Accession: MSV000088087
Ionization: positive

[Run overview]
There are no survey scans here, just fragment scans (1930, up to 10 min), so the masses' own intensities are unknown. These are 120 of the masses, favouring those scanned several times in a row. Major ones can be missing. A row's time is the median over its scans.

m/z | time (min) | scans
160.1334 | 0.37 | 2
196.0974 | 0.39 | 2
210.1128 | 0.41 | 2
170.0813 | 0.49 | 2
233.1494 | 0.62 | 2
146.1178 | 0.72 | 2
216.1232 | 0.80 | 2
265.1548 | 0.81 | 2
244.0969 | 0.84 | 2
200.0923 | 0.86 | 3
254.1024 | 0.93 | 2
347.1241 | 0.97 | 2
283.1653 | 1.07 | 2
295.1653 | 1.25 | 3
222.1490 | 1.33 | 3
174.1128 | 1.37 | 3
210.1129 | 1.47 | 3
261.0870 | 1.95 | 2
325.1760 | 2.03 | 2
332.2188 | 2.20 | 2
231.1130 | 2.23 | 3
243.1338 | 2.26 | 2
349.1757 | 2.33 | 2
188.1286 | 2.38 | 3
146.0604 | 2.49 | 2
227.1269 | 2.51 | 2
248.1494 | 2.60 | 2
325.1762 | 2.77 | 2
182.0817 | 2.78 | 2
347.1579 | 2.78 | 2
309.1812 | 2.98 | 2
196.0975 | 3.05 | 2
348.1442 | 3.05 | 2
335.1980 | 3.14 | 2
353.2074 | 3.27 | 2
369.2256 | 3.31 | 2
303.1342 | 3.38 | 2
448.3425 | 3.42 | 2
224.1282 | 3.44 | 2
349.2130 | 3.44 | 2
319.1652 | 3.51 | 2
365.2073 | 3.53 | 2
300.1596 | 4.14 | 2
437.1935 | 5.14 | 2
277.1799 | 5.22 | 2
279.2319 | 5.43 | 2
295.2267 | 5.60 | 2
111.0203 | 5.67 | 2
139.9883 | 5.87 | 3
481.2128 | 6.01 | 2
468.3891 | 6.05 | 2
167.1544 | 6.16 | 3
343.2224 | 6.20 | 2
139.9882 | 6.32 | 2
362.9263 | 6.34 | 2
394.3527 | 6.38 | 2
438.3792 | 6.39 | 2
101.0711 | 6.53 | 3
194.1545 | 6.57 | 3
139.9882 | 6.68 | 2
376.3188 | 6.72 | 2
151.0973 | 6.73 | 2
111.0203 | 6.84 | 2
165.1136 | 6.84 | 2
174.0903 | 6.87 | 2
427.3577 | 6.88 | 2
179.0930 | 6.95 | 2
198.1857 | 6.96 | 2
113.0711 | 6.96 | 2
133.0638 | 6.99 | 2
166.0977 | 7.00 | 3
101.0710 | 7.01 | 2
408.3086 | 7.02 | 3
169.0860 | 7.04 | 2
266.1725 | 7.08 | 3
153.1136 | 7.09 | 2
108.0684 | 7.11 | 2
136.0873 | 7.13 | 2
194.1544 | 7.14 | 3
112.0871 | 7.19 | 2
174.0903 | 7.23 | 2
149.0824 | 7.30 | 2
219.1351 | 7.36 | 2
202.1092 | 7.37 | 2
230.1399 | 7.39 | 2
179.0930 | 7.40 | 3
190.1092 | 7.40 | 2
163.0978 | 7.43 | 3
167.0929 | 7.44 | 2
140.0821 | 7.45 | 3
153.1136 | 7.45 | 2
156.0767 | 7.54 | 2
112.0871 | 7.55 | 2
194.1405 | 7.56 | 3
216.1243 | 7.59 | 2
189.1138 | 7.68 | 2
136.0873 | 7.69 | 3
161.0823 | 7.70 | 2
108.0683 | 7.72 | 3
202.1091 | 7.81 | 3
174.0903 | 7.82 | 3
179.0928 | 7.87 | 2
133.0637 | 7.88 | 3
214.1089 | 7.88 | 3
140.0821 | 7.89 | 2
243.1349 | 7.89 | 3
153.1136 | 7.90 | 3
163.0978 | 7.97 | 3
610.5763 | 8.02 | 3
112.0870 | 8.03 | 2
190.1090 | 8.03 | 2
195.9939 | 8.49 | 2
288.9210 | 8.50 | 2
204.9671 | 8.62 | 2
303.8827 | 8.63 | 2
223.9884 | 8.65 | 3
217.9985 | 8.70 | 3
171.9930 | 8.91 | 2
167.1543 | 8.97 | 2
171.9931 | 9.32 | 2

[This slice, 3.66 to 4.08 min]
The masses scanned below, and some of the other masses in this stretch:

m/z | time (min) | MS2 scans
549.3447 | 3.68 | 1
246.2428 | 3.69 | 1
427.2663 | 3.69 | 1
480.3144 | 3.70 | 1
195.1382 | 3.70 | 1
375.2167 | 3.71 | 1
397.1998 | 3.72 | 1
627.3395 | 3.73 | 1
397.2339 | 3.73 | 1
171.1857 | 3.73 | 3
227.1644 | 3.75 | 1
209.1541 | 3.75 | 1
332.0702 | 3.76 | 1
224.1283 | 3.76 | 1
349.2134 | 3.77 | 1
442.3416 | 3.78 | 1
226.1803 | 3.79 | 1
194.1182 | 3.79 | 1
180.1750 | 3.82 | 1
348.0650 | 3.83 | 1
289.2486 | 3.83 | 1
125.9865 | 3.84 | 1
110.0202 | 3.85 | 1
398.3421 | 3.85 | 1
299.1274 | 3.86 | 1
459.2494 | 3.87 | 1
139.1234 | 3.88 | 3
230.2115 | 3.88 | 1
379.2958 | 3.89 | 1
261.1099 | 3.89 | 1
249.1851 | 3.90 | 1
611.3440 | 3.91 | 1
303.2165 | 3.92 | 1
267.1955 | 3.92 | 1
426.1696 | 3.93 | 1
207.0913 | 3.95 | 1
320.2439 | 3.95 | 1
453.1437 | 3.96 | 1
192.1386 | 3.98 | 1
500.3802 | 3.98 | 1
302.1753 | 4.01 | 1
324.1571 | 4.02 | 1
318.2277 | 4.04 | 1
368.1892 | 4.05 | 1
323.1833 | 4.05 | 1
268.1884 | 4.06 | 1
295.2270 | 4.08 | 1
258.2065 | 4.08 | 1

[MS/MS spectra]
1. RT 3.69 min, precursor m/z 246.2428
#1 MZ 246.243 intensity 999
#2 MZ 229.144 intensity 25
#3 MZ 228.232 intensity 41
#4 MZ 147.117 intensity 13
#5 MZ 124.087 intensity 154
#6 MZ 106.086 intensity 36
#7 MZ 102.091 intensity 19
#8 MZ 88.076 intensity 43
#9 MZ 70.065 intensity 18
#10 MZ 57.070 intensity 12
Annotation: Composition C14H32NO2+; not identified further.

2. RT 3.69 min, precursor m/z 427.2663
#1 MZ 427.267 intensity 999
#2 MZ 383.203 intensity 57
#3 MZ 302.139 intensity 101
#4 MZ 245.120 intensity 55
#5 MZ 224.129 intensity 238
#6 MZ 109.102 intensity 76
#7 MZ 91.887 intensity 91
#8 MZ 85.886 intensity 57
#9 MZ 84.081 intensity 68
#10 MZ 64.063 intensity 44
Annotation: By mass alone: 109.102 C8H13+, 84.081 C5H10N+. Possible markers: 84.081 (lysine or pipecolate immonium). No confident formula. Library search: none.

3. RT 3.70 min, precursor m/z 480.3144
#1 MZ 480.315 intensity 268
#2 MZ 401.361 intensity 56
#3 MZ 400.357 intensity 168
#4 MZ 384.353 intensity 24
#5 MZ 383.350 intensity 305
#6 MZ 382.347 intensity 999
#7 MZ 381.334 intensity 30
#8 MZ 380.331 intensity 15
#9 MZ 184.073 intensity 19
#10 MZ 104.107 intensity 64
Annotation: Likely formula C27H45NO4S ([M+H]+, ion C27H46NO4S+). Likely class: Steroids and steroid derivatives.
Peak assignments: 480.315 C27H46NO4S+ precursor | 400.357 C27H46NO+ loss of SO3 | 382.347 C27H44N+ loss of H2O4S | 104.107 C5H14NO+

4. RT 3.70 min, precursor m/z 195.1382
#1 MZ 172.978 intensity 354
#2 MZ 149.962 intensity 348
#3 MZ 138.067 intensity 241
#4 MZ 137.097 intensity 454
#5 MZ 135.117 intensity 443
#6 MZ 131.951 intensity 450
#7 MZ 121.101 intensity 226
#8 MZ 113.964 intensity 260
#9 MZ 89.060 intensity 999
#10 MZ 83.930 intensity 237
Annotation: Likely formula C12H18O2 ([M+H]+, ion C12H19O2+).
Peak assignments: 137.097 C9H13O+ loss of C3H6O | 135.117 C10H15+ loss of C2H4O2 | 121.101 C9H13+ loss of C3H6O2
Possible structures for C12H18O2 [M+H]+ (probability): C=C(C)C1CC=C(C)C(OC(C)=O)C1, p=17% | none of these, p=83%

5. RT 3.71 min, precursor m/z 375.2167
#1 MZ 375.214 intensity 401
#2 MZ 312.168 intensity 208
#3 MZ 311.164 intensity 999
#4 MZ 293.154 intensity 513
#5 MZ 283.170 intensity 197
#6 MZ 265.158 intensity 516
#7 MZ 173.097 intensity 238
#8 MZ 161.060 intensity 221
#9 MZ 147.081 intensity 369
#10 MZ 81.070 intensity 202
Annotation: Likely formula C22H30O5 ([M+H]+, ion C22H31O5+).
Peak assignments: 375.214 C22H31O5+ precursor | 311.164 C20H23O3+ | 293.154 C20H21O2+ | 283.170 C19H23O2+ loss of C3H8O3 | 265.158 C19H21O+ | 173.097 C12H13O+ | 161.060 C10H9O2+ | 147.081 C10H11O+ | 81.070 C6H9+

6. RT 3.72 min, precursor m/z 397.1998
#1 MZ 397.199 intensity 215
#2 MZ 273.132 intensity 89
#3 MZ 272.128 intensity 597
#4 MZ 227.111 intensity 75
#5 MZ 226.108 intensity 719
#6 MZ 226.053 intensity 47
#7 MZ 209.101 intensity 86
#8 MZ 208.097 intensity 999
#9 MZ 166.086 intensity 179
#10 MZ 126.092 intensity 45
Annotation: Appears at about the same time as scan 5, and the two masses fit one molecule, C22H30O5, as [M+H]+ there and [M+Na]+ here. So this ion is probably C22H30NaO5+.

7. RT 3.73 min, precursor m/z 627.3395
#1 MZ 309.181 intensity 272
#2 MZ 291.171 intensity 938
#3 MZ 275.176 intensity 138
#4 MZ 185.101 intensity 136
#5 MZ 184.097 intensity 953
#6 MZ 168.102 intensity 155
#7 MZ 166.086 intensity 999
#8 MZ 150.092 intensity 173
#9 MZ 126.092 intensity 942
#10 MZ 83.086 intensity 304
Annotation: Likely formula C33H46N4O8 ([M+H]+, ion C33H47N4O8+). Likely class: Tetrapyrroles and derivatives.
Peak assignments: 309.181 C16H25N2O4+ | 291.171 C16H23N2O3+ | 275.176 C16H23N2O2+ | 184.097 C9H14NO3+ | 168.102 C9H14NO2+ | 166.086 C9H12NO2+ | 150.092 C9H12NO+ | 126.092 C7H12NO+ | 83.086 C6H11+

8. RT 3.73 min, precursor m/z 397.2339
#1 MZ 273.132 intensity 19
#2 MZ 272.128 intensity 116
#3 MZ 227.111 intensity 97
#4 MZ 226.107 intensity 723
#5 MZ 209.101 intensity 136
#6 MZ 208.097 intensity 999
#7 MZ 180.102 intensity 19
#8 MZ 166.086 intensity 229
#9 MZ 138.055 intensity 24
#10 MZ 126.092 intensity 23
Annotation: No confident formula. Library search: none.

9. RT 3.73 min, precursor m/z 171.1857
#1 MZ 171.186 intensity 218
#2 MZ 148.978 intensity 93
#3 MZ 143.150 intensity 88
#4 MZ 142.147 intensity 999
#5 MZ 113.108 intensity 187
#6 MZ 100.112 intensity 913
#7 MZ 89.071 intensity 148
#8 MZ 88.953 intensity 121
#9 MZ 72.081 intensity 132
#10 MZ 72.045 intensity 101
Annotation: Likely formula C10H22N2 ([M+H]+, ion C10H23N2+).
Peak assignments: 171.186 C10H23N2+ precursor | 113.108 C6H13N2+ loss of C4H10 | 100.112 C6H14N+ loss of C4H9N | 72.081 C4H10N+ loss of C6H13N
Possible structures for C10H22N2 [M+H]+ (probability): N,N,N',N'-tetraethylethene-1,2-diamine, CCN(C=CN(CC)CC)CC, p=15% | none of these, p=85%

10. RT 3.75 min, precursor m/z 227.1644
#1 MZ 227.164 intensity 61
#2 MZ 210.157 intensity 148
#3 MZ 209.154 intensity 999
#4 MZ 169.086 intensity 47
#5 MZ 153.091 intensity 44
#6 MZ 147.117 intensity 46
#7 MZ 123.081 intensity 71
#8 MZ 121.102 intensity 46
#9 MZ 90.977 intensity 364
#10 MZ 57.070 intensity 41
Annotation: Likely formula C13H22O3 ([M+H]+, ion C13H23O3+).
Peak assignments: 227.164 C13H23O3+ precursor | 209.154 C13H21O2+ loss of H2O | 169.086 C9H13O3+ loss of C4H10 | 153.091 C9H13O2+ loss of C4H10O | 147.117 C11H15+ | 123.081 C8H11O+ loss of C5H12O2 | 121.102 C9H13+ loss of C4H10O3 | 57.070 C4H9+ loss of C9H14O3

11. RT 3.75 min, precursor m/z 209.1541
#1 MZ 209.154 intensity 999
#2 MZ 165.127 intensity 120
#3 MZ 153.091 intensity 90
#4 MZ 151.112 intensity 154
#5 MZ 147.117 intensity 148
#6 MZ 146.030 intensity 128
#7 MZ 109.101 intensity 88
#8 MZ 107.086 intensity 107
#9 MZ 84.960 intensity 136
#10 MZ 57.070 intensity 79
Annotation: Mass differences fit C4H8 to 153.091. By mass alone: 165.127 C11H17O+, 151.112 C10H15O+, 147.117 C11H15+, 109.101 C8H13+, 107.086 C8H11+, 57.070 C4H9+. No confident formula. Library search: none.

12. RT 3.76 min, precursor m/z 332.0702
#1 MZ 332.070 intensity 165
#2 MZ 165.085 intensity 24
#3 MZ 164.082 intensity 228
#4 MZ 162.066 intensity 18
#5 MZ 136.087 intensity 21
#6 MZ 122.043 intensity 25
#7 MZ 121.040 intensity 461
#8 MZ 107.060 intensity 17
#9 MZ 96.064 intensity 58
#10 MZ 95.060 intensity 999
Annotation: Putatively Piroxicam (C15H13N3O4S, [M+H]+): CN1C(C(O)=Nc2ccccn2)=C(O)c2ccccc2S1(=O)=O Ambiguous: COC(=O)Nc1nc2ccc(S(=O)(=O)c3ccccc3)cc2[nH]1 fits too.
Peak assignments: 332.070 C15H14N3O4S+ precursor | 164.082 C8H10N3O+ loss of C7H4O3S | 162.066 C8H8N3O+ loss of C7H6O3S | 136.087 C7H10N3+ loss of C8H4O4S | 121.040 C6H5N2O+ | 107.060 C6H7N2+ | 95.060 C5H7N2+

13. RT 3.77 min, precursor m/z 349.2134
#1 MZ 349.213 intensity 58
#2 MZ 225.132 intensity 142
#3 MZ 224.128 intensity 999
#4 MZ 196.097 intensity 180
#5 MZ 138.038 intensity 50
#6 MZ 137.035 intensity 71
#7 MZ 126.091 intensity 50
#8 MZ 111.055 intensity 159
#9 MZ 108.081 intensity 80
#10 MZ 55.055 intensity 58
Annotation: By mass alone: 126.091 C7H12NO+, 111.055 C5H7N2O+, 108.081 C7H10N+, 55.055 C4H7+. Ranked ion formulas (unconfirmed): C19H29N2O4+, score 0.09. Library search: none.

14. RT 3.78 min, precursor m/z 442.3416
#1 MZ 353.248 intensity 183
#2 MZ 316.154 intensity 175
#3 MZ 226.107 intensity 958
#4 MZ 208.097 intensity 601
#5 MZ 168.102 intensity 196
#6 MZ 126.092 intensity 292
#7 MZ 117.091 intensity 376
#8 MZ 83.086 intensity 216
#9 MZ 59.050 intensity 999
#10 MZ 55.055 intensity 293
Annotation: By mass alone: 126.092 C7H12NO+, 117.091 C6H13O2+, 83.086 C6H11+, 59.050 C3H7O+, 55.055 C4H7+. No confident formula. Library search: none.

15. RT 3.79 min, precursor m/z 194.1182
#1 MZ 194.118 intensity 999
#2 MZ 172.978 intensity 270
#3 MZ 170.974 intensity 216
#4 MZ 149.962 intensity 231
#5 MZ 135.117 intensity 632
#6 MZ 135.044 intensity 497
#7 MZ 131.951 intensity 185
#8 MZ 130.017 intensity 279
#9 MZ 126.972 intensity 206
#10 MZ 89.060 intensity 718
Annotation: Best ion formula, uncertain: C11H16NO2+.
Peak assignments: 194.118 C11H16NO2+ precursor | 135.117 C10H15+ loss of CHNO2 | 135.044 C8H7O2+ loss of C3H9N
Possible structures (probability): (4-carboxyphenyl)methyl-trimethylazanium, C[N+](C)(C)Cc1ccc(C(=O)O)cc1 as [M]+, p=29% | 1,3-Benzodioxolylbutanamine, CCC(N)Cc1ccc2c(c1)OCO2 as [M+H]+, p=8% | none of these, p=63%

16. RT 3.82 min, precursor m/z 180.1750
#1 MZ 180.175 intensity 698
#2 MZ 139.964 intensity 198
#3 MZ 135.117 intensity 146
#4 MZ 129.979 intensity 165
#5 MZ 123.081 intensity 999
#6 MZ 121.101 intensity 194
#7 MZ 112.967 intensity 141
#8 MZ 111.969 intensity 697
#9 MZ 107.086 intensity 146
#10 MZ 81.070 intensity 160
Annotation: Composition C12H22N+; not identified further. May be an in-source fragment. Some main peaks are unassigned, so the spectrum may be mixed.

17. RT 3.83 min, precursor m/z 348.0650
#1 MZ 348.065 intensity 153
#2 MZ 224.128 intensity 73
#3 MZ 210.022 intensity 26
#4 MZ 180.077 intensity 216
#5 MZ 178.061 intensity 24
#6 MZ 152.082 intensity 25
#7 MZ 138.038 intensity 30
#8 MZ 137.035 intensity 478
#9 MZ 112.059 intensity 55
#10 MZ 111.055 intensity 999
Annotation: Tentatively 5'-Hydroxypiroxicam, CN1C(C(=O)Nc2ccc(O)cn2)=C(O)c2ccccc2S1(=O)=O (C15H13N3O5S, [M+H]+). Likely class: Benzothiazines.
Peak assignments: 348.065 C15H14N3O5S+ precursor | 180.077 C8H10N3O2+ loss of C7H4O3S | 137.035 C6H5N2O2+ | 111.055 C5H7N2O+
Possible structures for C15H13N3O5S [M+H]+ (probability): 5'-Hydroxypiroxicam, CN1C(C(=O)Nc2ccc(O)cn2)=C(O)c2ccccc2S1(=O)=O, p=56% | CN1C(C(=O)Nc2ncccc2O)=C(O)c2ccccc2S1(=O)=O, p=19% | CN1C(C(=O)N=c2ccccn2O)=C(O)c2ccccc2S1(=O)=O, p=6% | CN1C(C(=O)Nc2cc(=O)cc[nH]2)=C(O)c2ccccc2S1(=O)=O, p=4% | none of these, p=15%

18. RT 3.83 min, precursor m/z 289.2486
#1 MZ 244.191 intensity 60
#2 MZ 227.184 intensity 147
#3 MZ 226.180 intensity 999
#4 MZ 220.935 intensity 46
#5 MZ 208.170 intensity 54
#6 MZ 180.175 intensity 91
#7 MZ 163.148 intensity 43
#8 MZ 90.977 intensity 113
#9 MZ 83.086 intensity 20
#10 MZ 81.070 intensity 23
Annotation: Best ion formula, uncertain: C15H33N2O3+.
Peak assignments: 244.191 C13H26NO3+ loss of C2H7N | 226.180 C13H24NO2+ | 208.170 C13H22NO+ | 180.175 C12H22N+ | 163.148 C12H19+

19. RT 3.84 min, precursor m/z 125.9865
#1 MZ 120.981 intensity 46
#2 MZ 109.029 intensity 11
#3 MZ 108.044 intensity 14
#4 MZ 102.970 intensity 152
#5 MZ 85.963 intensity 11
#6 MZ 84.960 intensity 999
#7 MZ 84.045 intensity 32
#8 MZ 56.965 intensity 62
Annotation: Probably not a sample metabolite as such: calcium adduct ion, CaC3H4NO2+.

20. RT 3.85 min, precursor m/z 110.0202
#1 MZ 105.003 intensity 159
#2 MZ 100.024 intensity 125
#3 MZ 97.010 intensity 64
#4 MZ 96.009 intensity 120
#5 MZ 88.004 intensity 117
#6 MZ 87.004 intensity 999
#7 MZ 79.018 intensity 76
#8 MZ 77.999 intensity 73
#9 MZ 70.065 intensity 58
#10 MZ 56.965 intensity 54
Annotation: Likely inorganic or metal-containing ion.

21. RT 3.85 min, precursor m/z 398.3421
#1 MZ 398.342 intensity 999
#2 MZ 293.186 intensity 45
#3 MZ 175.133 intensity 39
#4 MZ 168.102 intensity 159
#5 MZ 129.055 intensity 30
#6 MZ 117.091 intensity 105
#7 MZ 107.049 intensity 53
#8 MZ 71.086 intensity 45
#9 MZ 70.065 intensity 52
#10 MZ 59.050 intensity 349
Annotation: Best ion formula, uncertain: C27H44NO+. This scan alone may not settle the call.
Peak assignments: 398.342 C27H44NO+ precursor | 107.049 C7H7O+ | 71.086 C5H11+ | 70.065 C4H8N+ | 59.050 C3H7O+

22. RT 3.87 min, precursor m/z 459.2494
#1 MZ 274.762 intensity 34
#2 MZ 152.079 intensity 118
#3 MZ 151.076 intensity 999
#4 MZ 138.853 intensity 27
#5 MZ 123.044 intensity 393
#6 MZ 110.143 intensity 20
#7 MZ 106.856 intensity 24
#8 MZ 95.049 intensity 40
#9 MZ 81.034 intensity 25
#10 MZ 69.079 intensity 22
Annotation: Best ion formula, uncertain: C25H35N2O6+. This ion alone may not settle the call.
Peak assignments: 151.076 C9H11O2+ | 123.044 C7H7O2+

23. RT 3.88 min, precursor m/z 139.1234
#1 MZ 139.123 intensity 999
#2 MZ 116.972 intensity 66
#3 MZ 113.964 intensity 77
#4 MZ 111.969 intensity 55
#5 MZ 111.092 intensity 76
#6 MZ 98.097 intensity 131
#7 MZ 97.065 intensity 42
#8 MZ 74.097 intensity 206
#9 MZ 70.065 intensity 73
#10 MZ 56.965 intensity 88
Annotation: Best ion formula, uncertain: C8H15N2+. The call may need more than this one scan.
Peak assignments: 139.123 C8H15N2+ precursor | 111.092 C6H11N2+ loss of C2H4 | 98.097 C6H12N+ loss of C2H3N | 74.097 C4H12N+ loss of C4H3N | 70.065 C4H8N+ loss of C4H7N

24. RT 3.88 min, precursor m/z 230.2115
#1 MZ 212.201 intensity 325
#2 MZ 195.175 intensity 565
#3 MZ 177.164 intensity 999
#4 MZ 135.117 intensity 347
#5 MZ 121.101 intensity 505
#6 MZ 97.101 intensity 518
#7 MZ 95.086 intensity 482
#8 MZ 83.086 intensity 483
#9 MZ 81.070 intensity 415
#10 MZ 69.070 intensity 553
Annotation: Composition C13H28NO2+; not identified further. Likely class: Fatty Acyls.
Peak assignments: 212.201 C13H26NO+ loss of H2O | 195.175 C13H23O+ loss of H2O + NH3 | 177.164 C13H21+ loss of 2 H2O + NH3 | 135.117 C10H15+ | 121.101 C9H13+ | 97.101 C7H13+ loss of C6H15NO2 | 95.086 C7H11+ | 83.086 C6H11+ loss of C7H17NO2 | 81.070 C6H9+ | 69.070 C5H9+ loss of C8H19NO2

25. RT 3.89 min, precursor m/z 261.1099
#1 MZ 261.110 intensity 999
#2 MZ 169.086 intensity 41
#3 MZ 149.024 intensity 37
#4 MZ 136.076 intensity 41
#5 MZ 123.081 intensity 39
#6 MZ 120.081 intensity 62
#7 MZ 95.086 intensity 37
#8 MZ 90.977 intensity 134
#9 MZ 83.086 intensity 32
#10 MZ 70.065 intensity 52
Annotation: By mass alone: 136.076 C8H10NO+, 123.081 C8H11O+, 120.081 C8H10N+, 95.086 C7H11+, 83.086 C6H11+, 70.065 C4H8N+. Possible markers: 136.076 (tyrosine immonium), 120.081 (phenylalanine immonium), 70.065 (proline immonium). No confident formula. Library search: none.

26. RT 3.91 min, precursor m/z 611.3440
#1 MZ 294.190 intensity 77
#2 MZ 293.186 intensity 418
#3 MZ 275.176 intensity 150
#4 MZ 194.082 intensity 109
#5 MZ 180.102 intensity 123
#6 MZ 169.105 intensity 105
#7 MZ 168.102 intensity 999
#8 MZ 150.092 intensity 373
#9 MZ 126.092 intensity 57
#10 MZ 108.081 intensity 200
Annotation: Best ion formula, uncertain: C33H47N4O7+. Likely class: Tetrapyrroles and derivatives.
Peak assignments: 293.186 C16H25N2O3+ | 275.176 C16H23N2O2+ | 194.082 C10H12NO3+ | 180.102 C10H14NO2+ | 168.102 C9H14NO2+ | 150.092 C9H12NO+ | 126.092 C7H12NO+ | 108.081 C7H10N+

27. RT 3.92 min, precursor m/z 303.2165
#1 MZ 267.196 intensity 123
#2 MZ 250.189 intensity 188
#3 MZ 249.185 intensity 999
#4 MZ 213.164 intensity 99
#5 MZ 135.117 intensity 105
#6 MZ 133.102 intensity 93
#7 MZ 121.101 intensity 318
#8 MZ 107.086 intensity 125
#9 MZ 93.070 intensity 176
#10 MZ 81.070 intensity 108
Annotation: Likely formula C16H30O5 ([M+H]+, ion C16H31O5+). Likely class: Fatty Acyls.
Peak assignments: 267.196 C16H27O3+ loss of 2 H2O | 249.185 C16H25O2+ loss of 3 H2O | 213.164 C16H21+ | 135.117 C10H15+ | 133.102 C10H13+ | 121.101 C9H13+ | 107.086 C8H11+ | 93.070 C7H9+ | 81.070 C6H9+

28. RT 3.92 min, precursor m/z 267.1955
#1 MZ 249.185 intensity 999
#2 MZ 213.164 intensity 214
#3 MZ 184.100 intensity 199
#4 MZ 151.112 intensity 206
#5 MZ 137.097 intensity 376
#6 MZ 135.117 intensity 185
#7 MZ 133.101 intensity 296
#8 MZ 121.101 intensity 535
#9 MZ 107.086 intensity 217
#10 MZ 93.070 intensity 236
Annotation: Comes out with scan 27, and the two masses fit one molecule, C16H30O5, as [M+H]+ there and [M+H-2H2O]+ here. That would make the ion C16H27O3+.
Peak assignments: 249.185 C16H25O2+ loss of H2O | 213.164 C16H21+ loss of 3 H2O | 151.112 C10H15O+ loss of C6H12O2 | 137.097 C9H13O+ loss of C7H14O2 | 135.117 C10H15+ loss of C6H12O3 | 133.101 C10H13+ loss of C6H14O3 | 121.101 C9H13+ loss of C7H14O3 | 107.086 C8H11+ loss of C8H16O3 | 93.070 C7H9+ loss of C9H18O3

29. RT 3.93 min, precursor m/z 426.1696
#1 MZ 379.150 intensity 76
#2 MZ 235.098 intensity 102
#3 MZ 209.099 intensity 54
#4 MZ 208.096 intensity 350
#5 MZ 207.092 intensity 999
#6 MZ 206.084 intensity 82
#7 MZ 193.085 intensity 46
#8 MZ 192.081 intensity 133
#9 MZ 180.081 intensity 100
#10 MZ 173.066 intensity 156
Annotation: No confident formula. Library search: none. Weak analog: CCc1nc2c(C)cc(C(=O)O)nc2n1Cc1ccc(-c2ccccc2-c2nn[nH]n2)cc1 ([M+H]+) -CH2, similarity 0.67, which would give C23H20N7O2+.

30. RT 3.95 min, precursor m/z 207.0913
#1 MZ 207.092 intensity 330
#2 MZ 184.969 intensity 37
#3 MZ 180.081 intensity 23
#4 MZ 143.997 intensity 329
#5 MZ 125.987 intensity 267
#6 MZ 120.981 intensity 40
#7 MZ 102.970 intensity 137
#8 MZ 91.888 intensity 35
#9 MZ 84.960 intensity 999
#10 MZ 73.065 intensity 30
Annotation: Best ion formula, uncertain: C14H11N2+. May be an in-source fragment. Some main peaks are unassigned, so the spectrum may be mixed.

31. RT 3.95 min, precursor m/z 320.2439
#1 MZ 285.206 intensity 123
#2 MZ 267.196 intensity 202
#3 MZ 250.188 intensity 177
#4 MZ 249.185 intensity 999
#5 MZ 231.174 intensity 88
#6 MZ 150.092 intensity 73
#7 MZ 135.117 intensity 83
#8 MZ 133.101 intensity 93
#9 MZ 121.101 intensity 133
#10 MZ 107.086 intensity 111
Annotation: Appears at about the same time as scan 27, and together they fit one molecule, C16H30O5, as [M+H]+ there and [M+NH4]+ here. The ion is then C16H34NO5+.
Peak assignments: 285.206 C16H29O4+ loss of H2O + NH3 | 267.196 C16H27O3+ loss of 2 H2O + NH3 | 249.185 C16H25O2+ | 231.174 C16H23O+ | 150.092 C9H12NO+ | 135.117 C10H15+ | 133.101 C10H13+ | 121.101 C9H13+ | 107.086 C8H11+

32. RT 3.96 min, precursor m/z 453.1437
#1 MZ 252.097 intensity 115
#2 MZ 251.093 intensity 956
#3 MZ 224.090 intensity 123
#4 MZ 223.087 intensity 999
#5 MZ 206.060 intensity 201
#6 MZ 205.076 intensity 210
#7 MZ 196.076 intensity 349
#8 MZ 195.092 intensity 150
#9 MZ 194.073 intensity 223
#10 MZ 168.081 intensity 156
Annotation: Likely formula C22H21ClN6O3 ([M+H]+, ion C22H22ClN6O3+). Likely class: Benzene and substituted derivatives.
Peak assignments: 251.093 C14H11N4O+ | 223.087 C14H11N2O+ | 206.060 C14H8NO+ | 205.076 C14H9N2+ | 196.076 C13H10NO+ | 195.092 C13H11N2+ | 194.073 C11H13ClN+ | 168.081 C12H10N+
Possible structures for C22H21ClN6O3 [M+H]+ (probability): CCCCc1nc(Cl)c(C(=O)O)n1Cc1ccc(-c2ccccc2-c2nn[nH]n2)c(O)c1 (in silico), p=9% | CCCCc1nc(Cl)c(C(=O)O)n1Cc1ccc(-c2ccc(O)cc2-c2nn[nH]n2)cc1, p=8% | CCCCc1nc(Cl)c(C(=O)O)n1Cc1ccc(-c2cc(O)ccc2-c2nn[nH]n2)cc1 (in silico), p=4% | none of these, p=79%

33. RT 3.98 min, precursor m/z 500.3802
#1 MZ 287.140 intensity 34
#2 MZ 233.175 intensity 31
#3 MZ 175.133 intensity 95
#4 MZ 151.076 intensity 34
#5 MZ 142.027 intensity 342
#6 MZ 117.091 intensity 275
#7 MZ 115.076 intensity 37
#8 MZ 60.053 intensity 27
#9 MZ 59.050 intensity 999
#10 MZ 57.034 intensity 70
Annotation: Tentatively PPG (8), CC(O)COC(C)COC(C)COC(C)COC(C)COC(C)COC(C)COC(C)CO (C24H50O9, [M+NH4]+). Likely class: Organooxygen compounds.
Peak assignments: 175.133 C9H19O3+ | 142.027 C6H6O4+• | 117.091 C6H13O2+ | 59.050 C3H7O+ | 57.034 C3H5O+
Possible structures for C24H50O9 [M+NH4]+ (probability): PPG (8), CC(O)COC(C)COC(C)COC(C)COC(C)COC(C)COC(C)COC(C)CO, p=70% | CC(O)COC(C)COC(C)COC(C)COCC(C)OCC(C)OCC(C)OCC(C)O, p=6% | none of these, p=24%

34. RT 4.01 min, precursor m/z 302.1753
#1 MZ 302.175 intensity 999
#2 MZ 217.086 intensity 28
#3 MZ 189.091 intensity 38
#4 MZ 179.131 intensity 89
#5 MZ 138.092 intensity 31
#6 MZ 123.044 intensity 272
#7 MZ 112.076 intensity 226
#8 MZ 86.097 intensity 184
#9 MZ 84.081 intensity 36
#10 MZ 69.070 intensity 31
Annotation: Likely formula C18H23NO3 ([M+H]+, ion C18H24NO3+).
Peak assignments: 302.175 C18H24NO3+ precursor | 217.086 C13H13O3+ loss of C5H11N | 189.091 C12H13O2+ loss of C6H11NO | 179.131 C11H17NO+• | 138.092 C8H12NO+ loss of C10H12O2 | 123.044 C7H7O2+ loss of C11H17NO | 112.076 C6H10NO+ loss of C12H14O2 | 86.097 C5H12N+ | 84.081 C5H10N+ | 69.070 C5H9+
Possible structures for C18H23NO3 [M+H]+ (probability): O=C(C=CC=CCCc1ccc(O)c(O)c1)N1CCCCC1 (in silico), p=19% | none of these, p=81%

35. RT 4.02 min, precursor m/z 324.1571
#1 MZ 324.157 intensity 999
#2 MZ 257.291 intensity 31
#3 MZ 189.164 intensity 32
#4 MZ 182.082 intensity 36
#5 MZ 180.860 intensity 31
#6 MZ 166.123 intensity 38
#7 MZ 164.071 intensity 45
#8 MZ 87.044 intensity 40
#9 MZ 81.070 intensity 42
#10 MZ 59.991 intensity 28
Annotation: Appears at about the same time as scan 34, and the two masses fit one molecule, C18H23NO3, as [M+H]+ there and [M+Na]+ here. That would make the ion C18H23NNaO3+.
Peak assignments: 324.157 C18H23NNaO3+ precursor | 189.164 C14H21+ loss of C4H2NNaO3 | 182.082 C9H12NO3+ loss of C9H11Na | 166.123 C10H16NO+ loss of C8H7NaO2 | 164.071 C9H10NO2+ loss of C9H13NaO | 87.044 C4H7O2+ | 81.070 C6H9+

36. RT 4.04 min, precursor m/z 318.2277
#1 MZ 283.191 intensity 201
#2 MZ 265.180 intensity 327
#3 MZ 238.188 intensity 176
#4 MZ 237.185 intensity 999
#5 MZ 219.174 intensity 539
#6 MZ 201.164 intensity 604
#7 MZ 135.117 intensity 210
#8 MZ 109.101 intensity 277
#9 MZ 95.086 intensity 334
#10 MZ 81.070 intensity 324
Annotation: Likely formula C16H28O5 ([M+NH4]+, ion C16H32NO5+).
Peak assignments: 283.191 C16H27O4+ loss of H2O + NH3 | 265.180 C16H25O3+ loss of 2 H2O + NH3 | 237.185 C15H25O2+ | 219.174 C15H23O+ | 201.164 C15H21+ | 135.117 C10H15+ | 109.101 C8H13+ | 95.086 C7H11+ | 81.070 C6H9+

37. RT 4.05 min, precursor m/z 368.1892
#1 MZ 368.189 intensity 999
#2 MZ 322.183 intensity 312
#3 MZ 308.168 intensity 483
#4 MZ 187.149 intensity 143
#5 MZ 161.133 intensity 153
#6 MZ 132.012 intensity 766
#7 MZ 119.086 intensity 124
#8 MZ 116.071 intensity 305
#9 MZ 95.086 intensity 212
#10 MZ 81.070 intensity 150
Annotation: Likely formula C19H29NO4S ([M+H]+, ion C19H30NO4S+).
Peak assignments: 368.189 C19H30NO4S+ precursor | 322.183 C18H28NO2S+ loss of CH2O2 | 308.168 C17H26NO2S+ loss of C2H4O2 | 187.149 C14H19+ loss of C5H11NO4S | 161.133 C12H17+ | 132.012 C4H6NO2S+ | 119.086 C9H11+ | 116.071 C5H10NO2+ | 95.086 C7H11+ | 81.070 C6H9+

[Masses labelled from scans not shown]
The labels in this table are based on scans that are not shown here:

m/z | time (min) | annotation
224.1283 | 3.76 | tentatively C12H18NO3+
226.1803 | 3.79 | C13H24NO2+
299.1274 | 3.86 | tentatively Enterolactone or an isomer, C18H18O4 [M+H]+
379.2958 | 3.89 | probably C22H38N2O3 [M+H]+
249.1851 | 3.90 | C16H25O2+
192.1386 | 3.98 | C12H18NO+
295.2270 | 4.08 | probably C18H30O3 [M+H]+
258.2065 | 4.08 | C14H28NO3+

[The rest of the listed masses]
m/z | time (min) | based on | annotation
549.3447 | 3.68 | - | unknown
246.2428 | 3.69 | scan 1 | probably C14H32NO2+
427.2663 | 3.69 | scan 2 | unknown
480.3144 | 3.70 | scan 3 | probably C27H45NO4S [M+H]+
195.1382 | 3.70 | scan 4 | probably C12H18O2 [M+H]+
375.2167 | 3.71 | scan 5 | probably C22H30O5 [M+H]+
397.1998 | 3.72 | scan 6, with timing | probably [M+Na]+ of the molecule that gives 375.2167 (C22H30O5)
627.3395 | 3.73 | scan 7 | probably C33H46N4O8 [M+H]+
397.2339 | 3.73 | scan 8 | unknown
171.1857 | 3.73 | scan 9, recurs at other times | probably C10H22N2 [M+H]+ (perhaps background, or a peak's tail)
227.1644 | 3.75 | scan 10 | probably C13H22O3 [M+H]+
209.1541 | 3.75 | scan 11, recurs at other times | unknown (perhaps background, or a peak's tail)
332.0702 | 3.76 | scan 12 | putatively Piroxicam or an isomer, C15H13N3O4S [M+H]+
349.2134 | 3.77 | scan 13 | unknown
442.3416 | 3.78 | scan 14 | unknown
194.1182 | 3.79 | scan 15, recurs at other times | tentatively C11H16NO2+ (perhaps background, or a peak's tail)
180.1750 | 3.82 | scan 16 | probably C12H22N+ (the spectrum may be mixed)
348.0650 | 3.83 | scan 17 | tentatively 5'-Hydroxypiroxicam, C15H13N3O5S [M+H]+
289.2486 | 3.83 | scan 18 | tentatively C15H33N2O3+
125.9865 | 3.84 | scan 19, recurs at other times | probably a calcium adduct ion (perhaps background, or a peak's tail)
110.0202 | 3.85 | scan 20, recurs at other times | probably an inorganic or metal-containing ion (perhaps background, or a peak's tail)
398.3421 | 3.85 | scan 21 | tentatively C27H44NO+
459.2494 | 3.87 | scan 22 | tentatively C25H35N2O6+
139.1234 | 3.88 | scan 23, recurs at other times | tentatively C8H15N2+ (perhaps background, or a peak's tail)
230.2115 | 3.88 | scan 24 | C13H28NO2+
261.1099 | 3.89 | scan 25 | unknown
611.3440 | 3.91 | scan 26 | tentatively C33H47N4O7+
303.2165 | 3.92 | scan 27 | probably C16H30O5 [M+H]+
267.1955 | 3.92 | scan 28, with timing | probably [M+H-2H2O]+ of the molecule that gives 303.2165 (C16H30O5)
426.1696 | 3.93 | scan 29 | unknown
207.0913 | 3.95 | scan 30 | tentatively C14H11N2+ (the spectrum may be mixed)
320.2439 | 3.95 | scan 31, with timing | probably [M+NH4]+ of the molecule that gives 303.2165 (C16H30O5)
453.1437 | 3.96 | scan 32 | probably C22H21ClN6O3 [M+H]+
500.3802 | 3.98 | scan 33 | tentatively PPG (8), C24H50O9 [M+NH4]+, usually a lab contaminant
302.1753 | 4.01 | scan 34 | probably C18H23NO3 [M+H]+
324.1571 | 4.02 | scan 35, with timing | probably [M+Na]+ of the molecule that gives 302.1753 (C18H23NO3)
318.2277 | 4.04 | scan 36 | probably C16H28O5 [M+NH4]+
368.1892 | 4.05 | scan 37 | probably C19H29NO4S [M+H]+
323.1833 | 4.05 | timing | probably [M+Na]+ of the molecule that gives 318.2277 (C16H28O5)
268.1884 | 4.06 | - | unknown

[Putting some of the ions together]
- At 3.71 min, 2 masses probably come from one molecule, C22H30O5: 375.2167 [M+H]+ and 397.1998 [M+Na]+.
- At 3.92 min, 3 masses probably come from one molecule, C16H30O5: 303.2165 [M+H]+, 320.2439 [M+NH4]+ and 267.1955 [M+H-2H2O]+.
- At 4.01 min, 2 masses probably come from one molecule, C18H23NO3: 302.1753 [M+H]+ and 324.1571 [M+Na]+.
- At 4.04 min, 2 masses probably come from one molecule, C16H28O5: 318.2277 [M+NH4]+ and 323.1833 [M+Na]+.